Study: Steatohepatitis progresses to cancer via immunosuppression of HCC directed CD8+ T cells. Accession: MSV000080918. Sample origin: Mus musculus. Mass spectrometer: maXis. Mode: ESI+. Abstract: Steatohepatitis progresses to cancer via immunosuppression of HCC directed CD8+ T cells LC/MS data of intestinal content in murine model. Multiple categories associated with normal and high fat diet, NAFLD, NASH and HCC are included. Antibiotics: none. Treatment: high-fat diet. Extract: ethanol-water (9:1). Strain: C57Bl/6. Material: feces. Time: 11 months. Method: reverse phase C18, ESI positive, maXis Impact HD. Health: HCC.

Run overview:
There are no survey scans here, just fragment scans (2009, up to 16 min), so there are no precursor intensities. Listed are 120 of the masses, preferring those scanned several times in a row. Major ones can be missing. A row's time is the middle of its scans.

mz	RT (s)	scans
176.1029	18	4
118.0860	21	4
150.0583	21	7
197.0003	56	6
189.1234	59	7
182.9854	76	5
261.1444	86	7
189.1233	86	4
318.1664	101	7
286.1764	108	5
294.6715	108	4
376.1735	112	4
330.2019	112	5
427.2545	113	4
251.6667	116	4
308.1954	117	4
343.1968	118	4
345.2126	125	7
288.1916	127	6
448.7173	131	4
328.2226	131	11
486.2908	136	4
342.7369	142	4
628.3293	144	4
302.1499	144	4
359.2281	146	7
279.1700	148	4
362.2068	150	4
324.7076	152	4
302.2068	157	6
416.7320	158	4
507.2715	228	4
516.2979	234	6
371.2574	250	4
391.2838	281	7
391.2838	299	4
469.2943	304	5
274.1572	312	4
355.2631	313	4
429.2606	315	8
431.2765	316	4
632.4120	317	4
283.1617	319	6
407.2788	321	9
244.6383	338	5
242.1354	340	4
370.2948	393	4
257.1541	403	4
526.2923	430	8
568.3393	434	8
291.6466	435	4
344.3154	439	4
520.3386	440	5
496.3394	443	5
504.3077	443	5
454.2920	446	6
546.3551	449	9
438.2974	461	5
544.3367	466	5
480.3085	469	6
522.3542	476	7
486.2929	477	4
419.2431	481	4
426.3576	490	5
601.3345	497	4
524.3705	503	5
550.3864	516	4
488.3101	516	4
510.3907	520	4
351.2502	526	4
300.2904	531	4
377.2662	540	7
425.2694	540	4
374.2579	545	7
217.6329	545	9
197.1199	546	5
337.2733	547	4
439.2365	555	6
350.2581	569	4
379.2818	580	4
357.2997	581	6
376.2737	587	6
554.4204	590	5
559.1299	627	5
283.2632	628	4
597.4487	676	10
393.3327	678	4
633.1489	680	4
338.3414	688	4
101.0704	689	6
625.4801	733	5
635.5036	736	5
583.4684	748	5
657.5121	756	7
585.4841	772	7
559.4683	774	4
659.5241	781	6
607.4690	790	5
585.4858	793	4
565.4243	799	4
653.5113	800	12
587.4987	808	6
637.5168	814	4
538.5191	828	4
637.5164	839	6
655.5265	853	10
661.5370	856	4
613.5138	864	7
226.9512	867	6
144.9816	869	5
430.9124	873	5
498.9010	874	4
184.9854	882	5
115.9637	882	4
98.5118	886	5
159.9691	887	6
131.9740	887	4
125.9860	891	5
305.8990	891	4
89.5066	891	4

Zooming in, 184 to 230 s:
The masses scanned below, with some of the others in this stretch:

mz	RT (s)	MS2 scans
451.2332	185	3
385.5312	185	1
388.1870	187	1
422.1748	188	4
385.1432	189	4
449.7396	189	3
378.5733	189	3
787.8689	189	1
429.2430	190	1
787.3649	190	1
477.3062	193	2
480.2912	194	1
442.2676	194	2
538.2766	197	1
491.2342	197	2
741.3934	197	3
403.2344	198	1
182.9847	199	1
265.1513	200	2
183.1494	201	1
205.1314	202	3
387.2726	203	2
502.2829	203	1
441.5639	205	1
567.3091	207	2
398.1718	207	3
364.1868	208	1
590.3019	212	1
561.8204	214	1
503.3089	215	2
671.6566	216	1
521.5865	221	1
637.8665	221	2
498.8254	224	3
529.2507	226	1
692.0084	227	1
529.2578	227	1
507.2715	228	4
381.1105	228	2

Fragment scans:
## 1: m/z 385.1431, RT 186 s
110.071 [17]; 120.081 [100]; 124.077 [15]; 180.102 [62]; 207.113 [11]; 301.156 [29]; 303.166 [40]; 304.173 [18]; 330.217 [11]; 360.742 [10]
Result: By mass alone: 120.081 C8H10N+, 110.071 C5H8N3+.

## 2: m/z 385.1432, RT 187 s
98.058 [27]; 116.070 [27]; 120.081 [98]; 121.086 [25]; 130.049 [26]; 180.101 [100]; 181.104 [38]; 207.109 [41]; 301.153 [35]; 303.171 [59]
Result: By mass alone: 130.049 C5H8NO3+, 116.070 C5H10NO2+.

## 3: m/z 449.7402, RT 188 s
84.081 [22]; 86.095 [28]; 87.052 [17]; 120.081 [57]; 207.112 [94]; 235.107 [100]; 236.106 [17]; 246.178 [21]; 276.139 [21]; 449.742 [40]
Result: By mass alone: 120.081 C8H10N+, 84.081 C5H10N+.

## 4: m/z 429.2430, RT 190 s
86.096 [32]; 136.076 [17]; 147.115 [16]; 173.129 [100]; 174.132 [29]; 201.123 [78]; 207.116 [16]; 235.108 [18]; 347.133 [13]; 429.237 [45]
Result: By mass alone: 86.096 C5H12N+.

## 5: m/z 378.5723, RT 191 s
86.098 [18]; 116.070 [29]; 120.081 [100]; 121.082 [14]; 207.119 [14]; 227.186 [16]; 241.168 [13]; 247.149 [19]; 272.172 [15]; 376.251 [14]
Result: By mass alone: 116.070 C5H10NO2+.

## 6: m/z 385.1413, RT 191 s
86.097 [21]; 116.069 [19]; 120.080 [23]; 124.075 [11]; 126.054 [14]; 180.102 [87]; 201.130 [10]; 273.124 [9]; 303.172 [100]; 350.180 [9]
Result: By mass alone: 124.075 C7H10NO+, 86.097 C5H12N+.

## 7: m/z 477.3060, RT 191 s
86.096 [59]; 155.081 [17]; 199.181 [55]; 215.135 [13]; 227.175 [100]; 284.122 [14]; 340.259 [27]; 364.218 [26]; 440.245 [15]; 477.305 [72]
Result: By mass alone: 155.081 C7H11N2O2+, 86.096 C5H12N+.

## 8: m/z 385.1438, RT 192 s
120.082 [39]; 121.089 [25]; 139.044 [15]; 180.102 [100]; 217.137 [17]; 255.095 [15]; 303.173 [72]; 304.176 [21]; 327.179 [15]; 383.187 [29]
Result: No annotation.

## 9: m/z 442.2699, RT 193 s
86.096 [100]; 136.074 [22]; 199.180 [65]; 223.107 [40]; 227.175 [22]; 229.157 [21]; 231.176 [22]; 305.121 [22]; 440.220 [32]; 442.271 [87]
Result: Tentative composition C25H36N3O4+.
Annotated peaks: 442.271 C25H36N3O4+ precursor; 227.175 C12H23N2O2+; 223.107 C11H15N2O3+; 199.180 C11H23N2O+; 86.096 C5H12N+

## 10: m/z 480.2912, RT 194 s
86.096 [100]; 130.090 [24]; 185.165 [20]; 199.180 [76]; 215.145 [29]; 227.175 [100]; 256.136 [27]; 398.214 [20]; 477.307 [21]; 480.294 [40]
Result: By mass alone: 86.096 C5H12N+.

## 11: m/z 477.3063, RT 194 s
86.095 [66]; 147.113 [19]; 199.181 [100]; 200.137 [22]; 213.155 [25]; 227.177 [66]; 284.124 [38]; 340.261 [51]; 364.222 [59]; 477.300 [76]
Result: By mass alone: 147.113 C6H15N2O2+.

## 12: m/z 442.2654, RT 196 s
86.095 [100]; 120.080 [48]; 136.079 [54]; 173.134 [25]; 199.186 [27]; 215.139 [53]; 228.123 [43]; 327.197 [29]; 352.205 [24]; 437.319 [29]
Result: By mass alone: 120.080 C8H10N+.

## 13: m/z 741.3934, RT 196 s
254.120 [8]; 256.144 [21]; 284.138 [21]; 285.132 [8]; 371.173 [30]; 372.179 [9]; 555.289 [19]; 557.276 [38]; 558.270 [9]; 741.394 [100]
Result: Likely formula C36H52N8O9 ([M+H]+, ion C36H53N8O9+). Likely class: Polypeptides. This scan alone may not settle the call.
Annotated peaks: 741.394 C36H53N8O9+ precursor; 285.132 C14H21O6+; 256.144 C15H18N3O+

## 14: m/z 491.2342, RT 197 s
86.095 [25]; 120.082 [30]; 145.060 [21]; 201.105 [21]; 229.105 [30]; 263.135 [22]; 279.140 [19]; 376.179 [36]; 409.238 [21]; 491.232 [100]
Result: Tentative composition C24H35N4O5S+. This scan alone may not settle the call.

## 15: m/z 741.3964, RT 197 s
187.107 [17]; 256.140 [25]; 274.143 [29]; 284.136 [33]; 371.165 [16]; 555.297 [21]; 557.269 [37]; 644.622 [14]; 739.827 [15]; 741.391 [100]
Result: Tentative composition C36H53N8O9+. This scan alone may not settle the call.
Annotated peaks: 741.391 C36H53N8O9+ precursor; 557.269 C27H37N6O7+; 371.165 C25H23O3+; 274.143 C16H20NO3+; 256.140 C10H18N5O3+; 187.107 C8H15N2O3+

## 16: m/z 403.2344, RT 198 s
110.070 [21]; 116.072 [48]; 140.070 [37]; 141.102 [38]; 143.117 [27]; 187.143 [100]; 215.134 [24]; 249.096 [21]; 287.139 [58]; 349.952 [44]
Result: By mass alone: 141.102 C7H13N2O+.

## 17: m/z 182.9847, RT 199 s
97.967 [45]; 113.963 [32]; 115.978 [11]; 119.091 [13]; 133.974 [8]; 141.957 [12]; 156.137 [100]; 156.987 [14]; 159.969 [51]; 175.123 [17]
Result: Reads as inorganic or metal-containing ion.

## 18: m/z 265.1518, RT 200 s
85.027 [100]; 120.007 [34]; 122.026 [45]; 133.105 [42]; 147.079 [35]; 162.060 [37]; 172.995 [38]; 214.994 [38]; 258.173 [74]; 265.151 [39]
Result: Unassigned.

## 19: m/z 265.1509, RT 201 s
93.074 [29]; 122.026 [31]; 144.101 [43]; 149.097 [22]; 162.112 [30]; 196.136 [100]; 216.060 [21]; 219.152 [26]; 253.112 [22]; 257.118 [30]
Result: By mass alone: 162.112 C7H16NO3+.

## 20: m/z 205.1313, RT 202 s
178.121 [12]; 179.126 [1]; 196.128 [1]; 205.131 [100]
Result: Tentative composition C10H18N2NaO+. This scan alone may not settle the call.

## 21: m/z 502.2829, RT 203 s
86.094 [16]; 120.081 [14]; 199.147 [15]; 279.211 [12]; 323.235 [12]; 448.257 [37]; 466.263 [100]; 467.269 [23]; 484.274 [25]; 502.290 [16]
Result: Likely formula C25H43NO7S ([M+H]+, ion C25H44NO7S+).

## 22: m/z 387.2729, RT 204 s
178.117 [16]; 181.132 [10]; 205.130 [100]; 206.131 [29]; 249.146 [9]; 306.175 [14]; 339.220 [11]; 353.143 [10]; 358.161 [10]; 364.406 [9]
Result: The ion is C20H36N4NaO2+. This scan alone may not settle the call.

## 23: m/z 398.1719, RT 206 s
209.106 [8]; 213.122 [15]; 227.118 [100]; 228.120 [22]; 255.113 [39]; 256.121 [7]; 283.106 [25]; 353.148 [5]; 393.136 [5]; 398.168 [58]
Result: Tentative composition C21H24N3O5+. This scan alone may not settle the call.
Annotated peaks: 398.168 C21H24N3O5+ precursor; 353.148 C20H21N2O4+; 283.106 C16H15N2O3+; 255.113 C15H15N2O2+; 227.118 C14H15N2O+; 213.122 C10H17N2O3+; 209.106 C14H13N2+

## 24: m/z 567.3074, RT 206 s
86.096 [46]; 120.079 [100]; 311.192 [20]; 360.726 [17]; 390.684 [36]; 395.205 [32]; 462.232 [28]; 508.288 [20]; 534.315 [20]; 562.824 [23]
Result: By mass alone: 86.096 C5H12N+.

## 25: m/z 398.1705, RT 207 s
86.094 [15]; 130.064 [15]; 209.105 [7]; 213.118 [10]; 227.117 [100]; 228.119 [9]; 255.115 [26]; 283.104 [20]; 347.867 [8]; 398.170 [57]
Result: Tentative composition C21H24N3O5+.
Annotated peaks: 398.170 C21H24N3O5+ precursor; 255.115 C20H15+; 227.117 C14H15N2O+

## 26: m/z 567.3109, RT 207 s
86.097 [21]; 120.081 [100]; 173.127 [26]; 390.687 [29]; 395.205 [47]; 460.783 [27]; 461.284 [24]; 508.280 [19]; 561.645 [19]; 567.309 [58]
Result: By mass alone: 120.081 C8H10N+, 86.097 C5H12N+.

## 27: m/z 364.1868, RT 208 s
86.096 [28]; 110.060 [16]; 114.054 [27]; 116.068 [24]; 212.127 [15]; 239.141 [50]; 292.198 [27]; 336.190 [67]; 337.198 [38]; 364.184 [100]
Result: Tentative composition C18H26N3O5+. This scan alone may not settle the call.
Annotated peaks: 364.184 C18H26N3O5+ precursor; 336.190 C17H26N3O4+; 239.141 C15H17N3+•; 212.127 C11H18NO3+; 114.054 C5H8NO2+; 110.060 C6H8NO+; 86.096 C5H12N+

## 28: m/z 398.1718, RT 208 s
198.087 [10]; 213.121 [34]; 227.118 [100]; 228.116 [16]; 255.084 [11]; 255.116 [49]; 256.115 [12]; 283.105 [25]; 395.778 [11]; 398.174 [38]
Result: Tentative composition C21H24N3O5+. This scan alone may not settle the call.
Possible structures for C21H23N3O5 [M+H]+ (probability): O=C(Cc1c[nH]c2ccccc12)C(=O)N1CCCC1C(=O)N1CCCC1C(=O)O (in silico) (11%); not listed (89%)
Annotated peaks: 398.174 C21H24N3O5+ precursor; 255.116 C20H15+; 255.084 C10H13N3O5+•; 227.118 C14H15N2O+; 198.087 C8H12N3O3+

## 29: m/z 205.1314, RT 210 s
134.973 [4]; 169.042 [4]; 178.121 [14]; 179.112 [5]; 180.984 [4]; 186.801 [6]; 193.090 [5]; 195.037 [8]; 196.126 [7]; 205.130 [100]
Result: The ion is C10H18N2NaO+. This scan alone may not settle the call.

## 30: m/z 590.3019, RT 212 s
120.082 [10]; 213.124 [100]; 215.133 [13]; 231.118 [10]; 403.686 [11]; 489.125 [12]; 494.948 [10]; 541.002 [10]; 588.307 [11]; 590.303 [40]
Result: The ion is C29H44N5O6S+. This scan alone may not settle the call.

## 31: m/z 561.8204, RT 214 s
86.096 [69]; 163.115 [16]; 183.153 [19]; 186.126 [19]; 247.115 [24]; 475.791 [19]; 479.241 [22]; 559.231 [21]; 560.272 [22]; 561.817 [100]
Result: By mass alone: 86.096 C5H12N+.

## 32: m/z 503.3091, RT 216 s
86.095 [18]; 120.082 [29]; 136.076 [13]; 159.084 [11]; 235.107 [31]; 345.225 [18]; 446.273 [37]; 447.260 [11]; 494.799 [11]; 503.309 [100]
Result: No confident match or formula.

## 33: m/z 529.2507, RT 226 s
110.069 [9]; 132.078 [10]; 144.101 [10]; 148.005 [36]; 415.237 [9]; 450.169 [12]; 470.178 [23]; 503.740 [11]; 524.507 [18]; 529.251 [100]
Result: Mass differences fit C3H9N to 470.178.

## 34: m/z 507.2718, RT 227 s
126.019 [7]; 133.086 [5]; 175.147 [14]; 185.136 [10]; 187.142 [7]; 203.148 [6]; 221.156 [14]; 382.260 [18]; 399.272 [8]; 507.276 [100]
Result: By mass alone: 133.086 C6H13O3+.

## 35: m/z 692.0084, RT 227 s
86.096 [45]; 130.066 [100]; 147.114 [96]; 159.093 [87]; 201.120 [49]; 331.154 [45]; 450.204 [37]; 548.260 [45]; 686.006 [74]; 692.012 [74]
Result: By mass alone: 86.096 C5H12N+.

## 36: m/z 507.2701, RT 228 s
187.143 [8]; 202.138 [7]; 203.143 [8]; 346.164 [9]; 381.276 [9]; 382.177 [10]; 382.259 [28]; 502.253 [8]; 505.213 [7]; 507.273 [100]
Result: Unknown.

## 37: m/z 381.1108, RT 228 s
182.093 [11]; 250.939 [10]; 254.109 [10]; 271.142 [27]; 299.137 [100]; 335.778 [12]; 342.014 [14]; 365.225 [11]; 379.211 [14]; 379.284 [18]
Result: Tentative composition C17H21N2O6S+.
Annotated peaks: 299.137 C17H19N2O3+; 182.093 C10H14O3+•

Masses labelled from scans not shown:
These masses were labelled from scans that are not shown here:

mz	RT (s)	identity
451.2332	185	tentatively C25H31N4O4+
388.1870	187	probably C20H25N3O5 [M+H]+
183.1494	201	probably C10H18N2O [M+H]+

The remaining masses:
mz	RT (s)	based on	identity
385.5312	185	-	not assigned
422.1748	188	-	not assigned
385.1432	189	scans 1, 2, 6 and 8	not assigned
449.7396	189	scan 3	not assigned
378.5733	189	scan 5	not assigned
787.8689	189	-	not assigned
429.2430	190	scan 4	not assigned
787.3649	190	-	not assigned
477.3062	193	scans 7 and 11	not assigned
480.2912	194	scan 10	not assigned
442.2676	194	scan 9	tentatively C25H36N3O4+
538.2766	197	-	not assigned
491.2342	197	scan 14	tentatively C24H35N4O5S+
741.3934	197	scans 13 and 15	probably C36H52N8O9 [M+H]+
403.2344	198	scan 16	not assigned
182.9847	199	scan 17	probably an inorganic or metal-containing ion
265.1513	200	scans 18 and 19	not assigned
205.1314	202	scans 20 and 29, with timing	probably [M+Na]+ of the molecule that gives 183.1494 (C10H18N2O)
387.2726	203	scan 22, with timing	probably [2M+Na]+ of the molecule that gives 183.1494 (C10H18N2O)
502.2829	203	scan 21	probably C25H43NO7S [M+H]+
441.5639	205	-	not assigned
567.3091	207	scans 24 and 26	not assigned
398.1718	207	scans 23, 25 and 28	tentatively C21H24N3O5+
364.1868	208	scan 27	tentatively C18H26N3O5+
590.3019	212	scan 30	probably C29H44N5O6S+
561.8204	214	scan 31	not assigned
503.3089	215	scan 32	not assigned
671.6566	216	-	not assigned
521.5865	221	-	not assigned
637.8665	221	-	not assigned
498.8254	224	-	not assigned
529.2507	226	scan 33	not assigned
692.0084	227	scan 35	not assigned
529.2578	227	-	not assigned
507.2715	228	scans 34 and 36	not assigned
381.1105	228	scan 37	tentatively C17H21N2O6S+

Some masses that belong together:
- At 201 s, 3 masses probably come from one molecule, C10H18N2O: 183.1494 [M+H]+, 205.1314 [M+Na]+ and 387.2726 [2M+Na]+.